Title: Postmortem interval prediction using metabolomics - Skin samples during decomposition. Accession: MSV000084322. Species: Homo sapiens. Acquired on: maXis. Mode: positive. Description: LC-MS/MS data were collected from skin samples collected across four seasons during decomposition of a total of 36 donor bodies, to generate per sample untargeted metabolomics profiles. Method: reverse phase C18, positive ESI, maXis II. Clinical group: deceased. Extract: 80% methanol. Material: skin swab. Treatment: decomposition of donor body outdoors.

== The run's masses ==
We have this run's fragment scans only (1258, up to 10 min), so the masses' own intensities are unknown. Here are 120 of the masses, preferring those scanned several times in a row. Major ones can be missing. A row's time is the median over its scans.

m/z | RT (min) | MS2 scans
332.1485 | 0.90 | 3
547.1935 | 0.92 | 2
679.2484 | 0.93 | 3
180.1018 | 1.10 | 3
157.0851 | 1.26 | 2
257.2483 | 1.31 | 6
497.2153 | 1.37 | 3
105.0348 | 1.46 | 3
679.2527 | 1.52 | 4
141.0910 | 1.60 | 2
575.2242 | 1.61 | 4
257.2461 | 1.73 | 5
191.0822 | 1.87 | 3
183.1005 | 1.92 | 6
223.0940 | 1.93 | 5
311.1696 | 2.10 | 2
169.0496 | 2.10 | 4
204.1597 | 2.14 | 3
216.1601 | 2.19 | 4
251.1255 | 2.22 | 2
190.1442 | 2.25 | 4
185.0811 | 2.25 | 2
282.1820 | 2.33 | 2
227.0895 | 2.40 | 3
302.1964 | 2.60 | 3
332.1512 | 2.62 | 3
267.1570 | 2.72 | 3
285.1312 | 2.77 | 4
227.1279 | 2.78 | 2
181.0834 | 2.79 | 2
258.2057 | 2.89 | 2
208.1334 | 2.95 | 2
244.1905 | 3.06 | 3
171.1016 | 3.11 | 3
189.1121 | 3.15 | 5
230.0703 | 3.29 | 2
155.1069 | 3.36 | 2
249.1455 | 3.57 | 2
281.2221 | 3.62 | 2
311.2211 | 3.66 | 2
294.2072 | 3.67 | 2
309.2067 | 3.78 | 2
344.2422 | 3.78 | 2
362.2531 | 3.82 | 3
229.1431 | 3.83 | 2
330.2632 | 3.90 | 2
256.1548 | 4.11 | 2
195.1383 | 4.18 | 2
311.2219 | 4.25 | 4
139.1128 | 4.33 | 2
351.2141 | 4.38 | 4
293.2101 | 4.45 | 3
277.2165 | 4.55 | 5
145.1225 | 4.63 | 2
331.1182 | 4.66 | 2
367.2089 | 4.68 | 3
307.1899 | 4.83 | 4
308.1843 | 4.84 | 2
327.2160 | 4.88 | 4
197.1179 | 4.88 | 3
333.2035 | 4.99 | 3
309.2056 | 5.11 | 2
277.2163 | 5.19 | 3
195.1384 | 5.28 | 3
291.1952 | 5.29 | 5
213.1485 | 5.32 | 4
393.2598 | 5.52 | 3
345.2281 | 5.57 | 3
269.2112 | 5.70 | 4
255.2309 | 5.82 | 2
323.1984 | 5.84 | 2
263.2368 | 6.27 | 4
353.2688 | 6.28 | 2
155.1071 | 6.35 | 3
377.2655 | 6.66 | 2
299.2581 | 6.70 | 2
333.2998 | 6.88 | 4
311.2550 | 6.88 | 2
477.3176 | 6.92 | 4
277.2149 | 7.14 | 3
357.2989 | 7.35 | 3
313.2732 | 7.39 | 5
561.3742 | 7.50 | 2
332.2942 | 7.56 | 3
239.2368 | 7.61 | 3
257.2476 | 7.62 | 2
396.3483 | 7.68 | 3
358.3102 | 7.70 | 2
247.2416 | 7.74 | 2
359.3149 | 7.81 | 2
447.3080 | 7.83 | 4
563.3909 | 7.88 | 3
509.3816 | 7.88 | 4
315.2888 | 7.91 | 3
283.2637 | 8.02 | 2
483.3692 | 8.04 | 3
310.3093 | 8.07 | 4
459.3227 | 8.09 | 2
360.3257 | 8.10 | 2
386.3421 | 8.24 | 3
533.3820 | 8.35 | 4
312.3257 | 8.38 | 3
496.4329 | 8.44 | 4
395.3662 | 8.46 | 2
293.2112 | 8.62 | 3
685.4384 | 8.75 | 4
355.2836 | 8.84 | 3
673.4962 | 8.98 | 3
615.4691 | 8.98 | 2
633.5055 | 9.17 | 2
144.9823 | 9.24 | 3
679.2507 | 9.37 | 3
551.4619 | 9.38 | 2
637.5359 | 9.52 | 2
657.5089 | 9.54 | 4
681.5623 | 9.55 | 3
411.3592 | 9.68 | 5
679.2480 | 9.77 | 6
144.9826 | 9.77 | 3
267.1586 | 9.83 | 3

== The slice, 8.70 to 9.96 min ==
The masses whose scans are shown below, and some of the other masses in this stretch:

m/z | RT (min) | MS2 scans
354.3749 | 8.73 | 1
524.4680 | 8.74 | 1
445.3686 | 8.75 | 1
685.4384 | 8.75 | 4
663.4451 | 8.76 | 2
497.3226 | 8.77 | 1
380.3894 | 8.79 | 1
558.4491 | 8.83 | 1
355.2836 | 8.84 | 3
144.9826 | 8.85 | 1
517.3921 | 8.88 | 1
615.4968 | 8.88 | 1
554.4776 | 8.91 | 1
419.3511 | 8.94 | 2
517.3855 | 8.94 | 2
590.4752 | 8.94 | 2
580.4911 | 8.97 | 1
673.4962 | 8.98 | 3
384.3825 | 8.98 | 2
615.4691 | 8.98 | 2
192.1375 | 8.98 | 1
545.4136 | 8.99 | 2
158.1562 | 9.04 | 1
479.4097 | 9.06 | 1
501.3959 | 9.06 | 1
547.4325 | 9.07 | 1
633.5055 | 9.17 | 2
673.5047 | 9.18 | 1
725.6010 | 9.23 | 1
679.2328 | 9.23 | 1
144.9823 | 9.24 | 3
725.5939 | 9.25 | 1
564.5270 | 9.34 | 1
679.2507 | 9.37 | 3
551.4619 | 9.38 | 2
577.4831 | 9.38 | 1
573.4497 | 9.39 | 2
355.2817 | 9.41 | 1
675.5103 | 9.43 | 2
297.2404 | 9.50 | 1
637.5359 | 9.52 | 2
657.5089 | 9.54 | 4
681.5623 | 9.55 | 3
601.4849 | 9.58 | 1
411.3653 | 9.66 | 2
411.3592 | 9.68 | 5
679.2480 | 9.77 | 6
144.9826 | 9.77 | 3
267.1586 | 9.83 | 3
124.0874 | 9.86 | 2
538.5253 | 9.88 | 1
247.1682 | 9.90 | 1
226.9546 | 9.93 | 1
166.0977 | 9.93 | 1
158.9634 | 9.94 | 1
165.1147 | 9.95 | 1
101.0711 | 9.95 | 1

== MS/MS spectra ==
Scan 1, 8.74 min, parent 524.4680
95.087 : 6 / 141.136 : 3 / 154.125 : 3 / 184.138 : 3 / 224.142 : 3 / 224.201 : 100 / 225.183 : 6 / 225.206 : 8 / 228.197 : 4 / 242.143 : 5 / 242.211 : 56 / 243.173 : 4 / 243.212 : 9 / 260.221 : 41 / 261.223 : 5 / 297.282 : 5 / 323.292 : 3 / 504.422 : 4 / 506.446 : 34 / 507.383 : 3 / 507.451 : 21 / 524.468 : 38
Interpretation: The ion is C32H62NO4+. Estimated probability 1.00.
Assigned peaks:
95.087 C7H11+
224.201 C14H26NO+
225.183 C14H25O2+
228.197 C13H26NO2+
242.211 C14H28NO2+
243.173 C17H23O+
260.221 C14H30NO3+
297.282 C19H37O2+
524.468 precursor

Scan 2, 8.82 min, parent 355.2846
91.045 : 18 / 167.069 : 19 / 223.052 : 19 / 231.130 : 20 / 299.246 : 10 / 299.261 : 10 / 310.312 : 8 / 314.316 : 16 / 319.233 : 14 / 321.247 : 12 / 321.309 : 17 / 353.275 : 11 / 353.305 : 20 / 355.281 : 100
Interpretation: Ion formula probably C21H39O4+. This scan alone may not settle the call.

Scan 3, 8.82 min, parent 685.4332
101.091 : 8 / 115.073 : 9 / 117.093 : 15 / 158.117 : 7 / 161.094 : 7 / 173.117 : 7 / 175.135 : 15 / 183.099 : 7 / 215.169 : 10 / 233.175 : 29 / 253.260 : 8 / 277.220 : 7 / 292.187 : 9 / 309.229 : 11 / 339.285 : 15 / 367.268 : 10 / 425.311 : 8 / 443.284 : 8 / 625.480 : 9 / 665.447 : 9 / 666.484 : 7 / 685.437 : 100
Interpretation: The ion is C42H63NaO4P+. This ion alone may not settle the call.

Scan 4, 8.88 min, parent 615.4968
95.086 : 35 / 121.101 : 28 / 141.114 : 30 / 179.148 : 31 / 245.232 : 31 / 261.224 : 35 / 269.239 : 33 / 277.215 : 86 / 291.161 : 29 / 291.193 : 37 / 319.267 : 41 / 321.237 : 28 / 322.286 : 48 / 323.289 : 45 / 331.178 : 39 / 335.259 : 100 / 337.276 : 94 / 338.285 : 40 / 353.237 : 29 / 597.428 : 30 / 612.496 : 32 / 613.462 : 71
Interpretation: Ion formula probably C39H67O5+.

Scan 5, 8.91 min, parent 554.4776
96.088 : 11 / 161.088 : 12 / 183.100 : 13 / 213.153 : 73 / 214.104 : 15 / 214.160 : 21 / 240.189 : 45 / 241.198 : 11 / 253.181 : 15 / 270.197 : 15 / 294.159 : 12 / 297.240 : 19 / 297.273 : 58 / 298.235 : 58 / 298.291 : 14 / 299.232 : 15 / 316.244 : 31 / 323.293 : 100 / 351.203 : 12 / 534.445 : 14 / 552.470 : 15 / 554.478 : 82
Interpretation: Ion formula probably C33H64NO5+. Estimated probability 0.54.
Assigned peaks:
183.100 C10H15O3+
214.160 C15H20N+
253.181 C15H25O3+
297.240 C18H33O3+
298.235 C17H32NO3+
323.293 C21H39O2+
554.478 precursor

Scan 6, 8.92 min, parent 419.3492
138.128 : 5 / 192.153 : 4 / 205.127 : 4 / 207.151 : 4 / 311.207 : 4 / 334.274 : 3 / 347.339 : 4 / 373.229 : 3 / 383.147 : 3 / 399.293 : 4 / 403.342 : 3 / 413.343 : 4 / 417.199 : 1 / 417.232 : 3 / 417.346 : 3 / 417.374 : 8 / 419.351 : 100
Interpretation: Ion formula probably C27H47O3+. This scan alone may not settle the call.

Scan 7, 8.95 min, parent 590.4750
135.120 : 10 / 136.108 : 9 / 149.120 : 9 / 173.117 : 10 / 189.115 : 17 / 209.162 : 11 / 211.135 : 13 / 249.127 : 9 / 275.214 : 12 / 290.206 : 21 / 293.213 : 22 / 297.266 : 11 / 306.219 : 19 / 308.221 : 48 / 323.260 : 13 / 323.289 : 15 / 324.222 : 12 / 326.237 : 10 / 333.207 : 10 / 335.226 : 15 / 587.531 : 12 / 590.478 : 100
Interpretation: Ion formula probably C36H64NO5+. Estimated probability 0.58.
Assigned peaks:
173.117 C9H17O3+
249.127 C18H17O+
293.213 C18H29O3+
308.221 C18H30NO3+
323.260 C20H35O3+
333.207 C20H29O4+
590.478 precursor

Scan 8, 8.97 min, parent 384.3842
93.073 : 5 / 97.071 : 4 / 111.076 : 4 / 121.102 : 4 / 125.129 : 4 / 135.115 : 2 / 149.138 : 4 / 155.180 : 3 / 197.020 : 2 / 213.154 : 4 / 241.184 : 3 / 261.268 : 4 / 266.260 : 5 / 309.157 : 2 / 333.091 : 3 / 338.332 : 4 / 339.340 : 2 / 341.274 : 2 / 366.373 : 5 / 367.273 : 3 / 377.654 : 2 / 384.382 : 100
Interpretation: Ion formula probably C24H50NO2+.

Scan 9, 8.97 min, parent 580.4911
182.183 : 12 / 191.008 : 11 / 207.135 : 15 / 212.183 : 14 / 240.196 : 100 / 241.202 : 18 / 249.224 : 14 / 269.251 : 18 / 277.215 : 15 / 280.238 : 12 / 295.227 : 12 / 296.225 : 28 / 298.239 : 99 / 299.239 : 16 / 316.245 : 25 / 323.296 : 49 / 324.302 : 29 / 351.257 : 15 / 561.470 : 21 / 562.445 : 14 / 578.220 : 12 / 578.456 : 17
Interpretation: Ion formula probably C35H66NO5+. Estimated probability 0.65.
Assigned peaks:
240.196 C14H26NO2+
277.215 C18H29O2+
295.227 C18H31O3+
296.225 C17H30NO3+
298.239 C17H32NO3+
299.239 C21H31O+
323.296 C21H39O2+
351.257 C21H35O4+

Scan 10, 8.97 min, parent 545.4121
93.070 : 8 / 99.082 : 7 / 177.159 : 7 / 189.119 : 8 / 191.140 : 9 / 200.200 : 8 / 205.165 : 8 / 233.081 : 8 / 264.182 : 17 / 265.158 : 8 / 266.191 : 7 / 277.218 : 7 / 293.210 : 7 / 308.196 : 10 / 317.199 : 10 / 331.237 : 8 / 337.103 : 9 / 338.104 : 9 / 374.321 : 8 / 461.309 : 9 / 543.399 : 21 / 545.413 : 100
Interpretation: Ion formula probably C32H58NaO5+. This ion alone may not settle the call.

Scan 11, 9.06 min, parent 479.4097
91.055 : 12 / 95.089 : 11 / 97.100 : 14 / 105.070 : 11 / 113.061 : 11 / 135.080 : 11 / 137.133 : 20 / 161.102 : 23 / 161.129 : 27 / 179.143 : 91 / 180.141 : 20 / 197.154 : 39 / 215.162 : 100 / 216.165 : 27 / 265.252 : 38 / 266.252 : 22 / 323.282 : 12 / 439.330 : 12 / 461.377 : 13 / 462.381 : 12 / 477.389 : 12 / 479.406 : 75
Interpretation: Likely formula C30H54O4 ([M+H]+, ion C30H55O4+). This scan alone may not settle the call. Estimated probability 0.76.
Assigned peaks:
91.055 C7H7+
97.100 C7H13+
105.070 C8H9+
113.061 C6H9O2+
135.080 C9H11O+
137.133 C10H17+
179.143 C12H19O+
197.154 C12H21O2+
215.162 C12H23O3+
265.252 C18H33O+
479.406 precursor

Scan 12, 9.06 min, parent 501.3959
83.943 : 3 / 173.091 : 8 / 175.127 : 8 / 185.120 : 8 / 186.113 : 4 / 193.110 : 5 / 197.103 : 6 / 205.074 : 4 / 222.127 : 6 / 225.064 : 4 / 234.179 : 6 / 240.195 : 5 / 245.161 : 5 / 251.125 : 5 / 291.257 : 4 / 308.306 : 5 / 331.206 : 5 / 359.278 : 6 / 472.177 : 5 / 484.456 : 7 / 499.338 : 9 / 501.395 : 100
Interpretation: Ion formula probably C30H54NaO4+. This ion alone may not settle the call.

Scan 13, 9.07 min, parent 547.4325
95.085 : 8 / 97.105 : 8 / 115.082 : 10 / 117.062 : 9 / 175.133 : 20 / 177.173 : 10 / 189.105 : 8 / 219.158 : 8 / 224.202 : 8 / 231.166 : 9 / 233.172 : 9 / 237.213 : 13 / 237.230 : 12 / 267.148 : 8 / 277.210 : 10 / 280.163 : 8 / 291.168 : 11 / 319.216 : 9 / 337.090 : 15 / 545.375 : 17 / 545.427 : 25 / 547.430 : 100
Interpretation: Ion formula probably C32H60NaO5+. This ion alone may not settle the call.

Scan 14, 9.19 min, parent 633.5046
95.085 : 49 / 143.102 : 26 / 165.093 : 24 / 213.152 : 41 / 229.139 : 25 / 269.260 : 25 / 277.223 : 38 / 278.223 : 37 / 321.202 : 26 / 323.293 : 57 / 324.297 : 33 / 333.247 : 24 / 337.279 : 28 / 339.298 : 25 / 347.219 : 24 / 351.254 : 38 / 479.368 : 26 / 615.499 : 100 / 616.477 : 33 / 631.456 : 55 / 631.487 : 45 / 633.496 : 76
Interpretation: Mass differences fit NH3 to 616.477, H2O to 615.499. No confident formula. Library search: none.

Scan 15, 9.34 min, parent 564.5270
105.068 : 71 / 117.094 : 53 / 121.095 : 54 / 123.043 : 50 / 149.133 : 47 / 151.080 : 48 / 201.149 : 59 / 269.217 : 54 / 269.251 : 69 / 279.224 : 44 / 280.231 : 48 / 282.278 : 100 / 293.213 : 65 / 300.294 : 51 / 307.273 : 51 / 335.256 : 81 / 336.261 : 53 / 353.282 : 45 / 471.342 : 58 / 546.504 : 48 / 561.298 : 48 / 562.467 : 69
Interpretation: Ion formula probably C36H70NO3+. This scan alone may not settle the call. Much of the strong signal is not assigned to this ion.

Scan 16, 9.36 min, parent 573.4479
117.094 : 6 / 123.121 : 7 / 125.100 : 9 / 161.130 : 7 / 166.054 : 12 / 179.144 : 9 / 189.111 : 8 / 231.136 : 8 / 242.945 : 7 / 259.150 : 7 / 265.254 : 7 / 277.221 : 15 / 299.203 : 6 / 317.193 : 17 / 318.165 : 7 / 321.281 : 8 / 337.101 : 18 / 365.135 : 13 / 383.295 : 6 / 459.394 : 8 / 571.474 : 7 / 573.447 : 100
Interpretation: Ion formula probably C34H62NaO5+. This ion alone may not settle the call.

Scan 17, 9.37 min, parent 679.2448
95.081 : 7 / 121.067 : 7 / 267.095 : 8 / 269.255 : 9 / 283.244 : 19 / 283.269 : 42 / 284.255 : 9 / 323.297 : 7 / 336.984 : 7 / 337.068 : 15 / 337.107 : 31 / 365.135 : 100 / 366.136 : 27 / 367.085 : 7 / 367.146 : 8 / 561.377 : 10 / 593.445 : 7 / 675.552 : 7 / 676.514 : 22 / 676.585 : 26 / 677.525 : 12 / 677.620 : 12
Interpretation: Ion formula probably C35H35N8O5S+.

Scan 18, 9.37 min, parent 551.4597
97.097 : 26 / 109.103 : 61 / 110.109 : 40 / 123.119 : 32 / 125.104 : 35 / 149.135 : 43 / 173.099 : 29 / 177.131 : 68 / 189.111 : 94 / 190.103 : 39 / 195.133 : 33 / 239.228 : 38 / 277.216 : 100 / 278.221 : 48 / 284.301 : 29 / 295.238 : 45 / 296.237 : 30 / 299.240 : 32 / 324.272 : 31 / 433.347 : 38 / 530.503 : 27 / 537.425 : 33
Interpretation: Ion formula probably C34H63O5+. This scan alone may not settle the call. Much of the strong signal is not assigned to this ion.

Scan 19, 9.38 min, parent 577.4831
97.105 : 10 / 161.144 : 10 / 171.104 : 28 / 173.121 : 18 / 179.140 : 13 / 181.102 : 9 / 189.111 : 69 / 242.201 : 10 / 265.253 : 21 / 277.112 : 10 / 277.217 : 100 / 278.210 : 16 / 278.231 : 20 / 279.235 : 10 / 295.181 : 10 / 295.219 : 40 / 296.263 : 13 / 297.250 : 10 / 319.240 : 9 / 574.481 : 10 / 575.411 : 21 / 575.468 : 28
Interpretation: The ion is C36H65O5+. This scan alone may not settle the call. Estimated probability 0.96.
Assigned peaks:
181.102 C14H13+
189.111 C9H17O4+
265.253 C18H33O+
277.217 C18H29O2+

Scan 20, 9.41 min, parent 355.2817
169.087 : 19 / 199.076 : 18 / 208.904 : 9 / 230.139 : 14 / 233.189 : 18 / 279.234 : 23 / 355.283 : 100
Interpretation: Ion formula probably C21H39O4+. This scan alone may not settle the call.

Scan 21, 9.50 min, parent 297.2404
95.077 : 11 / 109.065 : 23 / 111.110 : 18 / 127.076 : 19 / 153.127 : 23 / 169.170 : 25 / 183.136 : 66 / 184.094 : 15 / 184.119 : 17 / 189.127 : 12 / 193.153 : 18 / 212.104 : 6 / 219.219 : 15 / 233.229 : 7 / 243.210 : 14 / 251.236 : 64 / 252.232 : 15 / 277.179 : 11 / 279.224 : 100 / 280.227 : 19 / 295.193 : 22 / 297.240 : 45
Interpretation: The ion is C18H33O3+. This scan alone may not settle the call.

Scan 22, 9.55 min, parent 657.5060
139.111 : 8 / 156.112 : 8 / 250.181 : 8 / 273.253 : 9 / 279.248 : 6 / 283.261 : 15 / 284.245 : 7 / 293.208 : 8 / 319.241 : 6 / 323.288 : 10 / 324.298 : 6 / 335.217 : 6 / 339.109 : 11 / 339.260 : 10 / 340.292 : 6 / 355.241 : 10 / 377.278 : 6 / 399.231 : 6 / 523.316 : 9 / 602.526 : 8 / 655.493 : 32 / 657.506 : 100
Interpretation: Ion formula probably C39H70NaO6+. This ion alone may not settle the call.

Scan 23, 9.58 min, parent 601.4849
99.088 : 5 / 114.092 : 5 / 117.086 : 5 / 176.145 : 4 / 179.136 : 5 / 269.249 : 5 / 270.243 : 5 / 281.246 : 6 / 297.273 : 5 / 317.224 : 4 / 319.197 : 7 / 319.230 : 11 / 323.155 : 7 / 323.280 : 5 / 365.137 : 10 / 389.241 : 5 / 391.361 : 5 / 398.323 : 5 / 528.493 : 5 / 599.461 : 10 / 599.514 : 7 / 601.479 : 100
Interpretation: Ion formula probably C36H66NaO5+. This ion alone may not settle the call.

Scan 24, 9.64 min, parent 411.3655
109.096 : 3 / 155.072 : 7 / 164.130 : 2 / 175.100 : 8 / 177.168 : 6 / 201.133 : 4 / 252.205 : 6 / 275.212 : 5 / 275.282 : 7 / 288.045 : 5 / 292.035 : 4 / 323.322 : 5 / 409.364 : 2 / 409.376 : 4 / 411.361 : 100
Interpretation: Ion formula probably C29H47O+. This scan alone may not settle the call.

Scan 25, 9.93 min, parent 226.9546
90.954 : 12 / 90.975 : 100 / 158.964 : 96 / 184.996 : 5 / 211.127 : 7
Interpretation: Reads as salt cluster ion. Estimated probability 0.80.

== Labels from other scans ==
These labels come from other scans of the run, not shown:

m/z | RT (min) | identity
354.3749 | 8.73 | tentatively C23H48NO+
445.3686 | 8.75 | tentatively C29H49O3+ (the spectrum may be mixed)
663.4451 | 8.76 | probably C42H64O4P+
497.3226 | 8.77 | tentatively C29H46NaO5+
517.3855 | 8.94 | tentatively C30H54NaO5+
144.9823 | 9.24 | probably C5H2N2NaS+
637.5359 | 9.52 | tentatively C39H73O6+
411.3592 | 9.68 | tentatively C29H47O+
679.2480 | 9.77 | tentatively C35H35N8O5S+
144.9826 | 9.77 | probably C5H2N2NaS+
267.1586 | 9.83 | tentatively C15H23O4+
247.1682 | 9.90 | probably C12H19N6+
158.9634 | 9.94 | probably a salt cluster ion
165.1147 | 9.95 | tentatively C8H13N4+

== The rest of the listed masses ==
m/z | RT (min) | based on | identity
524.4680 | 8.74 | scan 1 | C32H62NO4+
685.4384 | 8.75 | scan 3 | probably C42H63NaO4P+
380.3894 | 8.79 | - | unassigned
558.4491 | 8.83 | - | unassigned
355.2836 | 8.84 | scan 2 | tentatively C21H39O4+
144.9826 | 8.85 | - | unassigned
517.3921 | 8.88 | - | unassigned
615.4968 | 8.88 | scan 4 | tentatively C39H67O5+
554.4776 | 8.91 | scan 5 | tentatively C33H64NO5+
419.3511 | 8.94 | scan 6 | tentatively C27H47O3+
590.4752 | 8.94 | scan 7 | tentatively C36H64NO5+
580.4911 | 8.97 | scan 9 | tentatively C35H66NO5+
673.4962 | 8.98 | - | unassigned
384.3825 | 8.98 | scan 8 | tentatively C24H50NO2+
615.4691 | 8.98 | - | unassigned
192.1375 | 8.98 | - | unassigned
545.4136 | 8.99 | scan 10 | tentatively C32H58NaO5+
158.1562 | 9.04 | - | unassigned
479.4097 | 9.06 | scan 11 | probably C30H54O4 [M+H]+
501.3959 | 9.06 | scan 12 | tentatively C30H54NaO4+
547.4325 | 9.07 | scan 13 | tentatively C32H60NaO5+
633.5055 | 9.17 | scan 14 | unassigned
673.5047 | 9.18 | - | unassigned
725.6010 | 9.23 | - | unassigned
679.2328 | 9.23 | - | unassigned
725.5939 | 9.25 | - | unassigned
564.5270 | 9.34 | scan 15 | tentatively C36H70NO3+ (the spectrum may be mixed)
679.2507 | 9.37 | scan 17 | tentatively C35H35N8O5S+
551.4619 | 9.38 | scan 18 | tentatively C34H63O5+ (the spectrum may be mixed)
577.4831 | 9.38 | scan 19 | probably C36H65O5+
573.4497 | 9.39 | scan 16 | tentatively C34H62NaO5+
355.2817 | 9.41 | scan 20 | tentatively C21H39O4+
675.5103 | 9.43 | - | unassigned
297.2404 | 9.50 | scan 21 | probably C18H33O3+
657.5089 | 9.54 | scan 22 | tentatively C39H70NaO6+
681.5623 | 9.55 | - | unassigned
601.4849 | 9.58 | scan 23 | tentatively C36H66NaO5+
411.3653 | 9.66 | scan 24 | tentatively C29H47O+
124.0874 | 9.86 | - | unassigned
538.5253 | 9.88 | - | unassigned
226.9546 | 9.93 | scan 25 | probably a salt cluster ion
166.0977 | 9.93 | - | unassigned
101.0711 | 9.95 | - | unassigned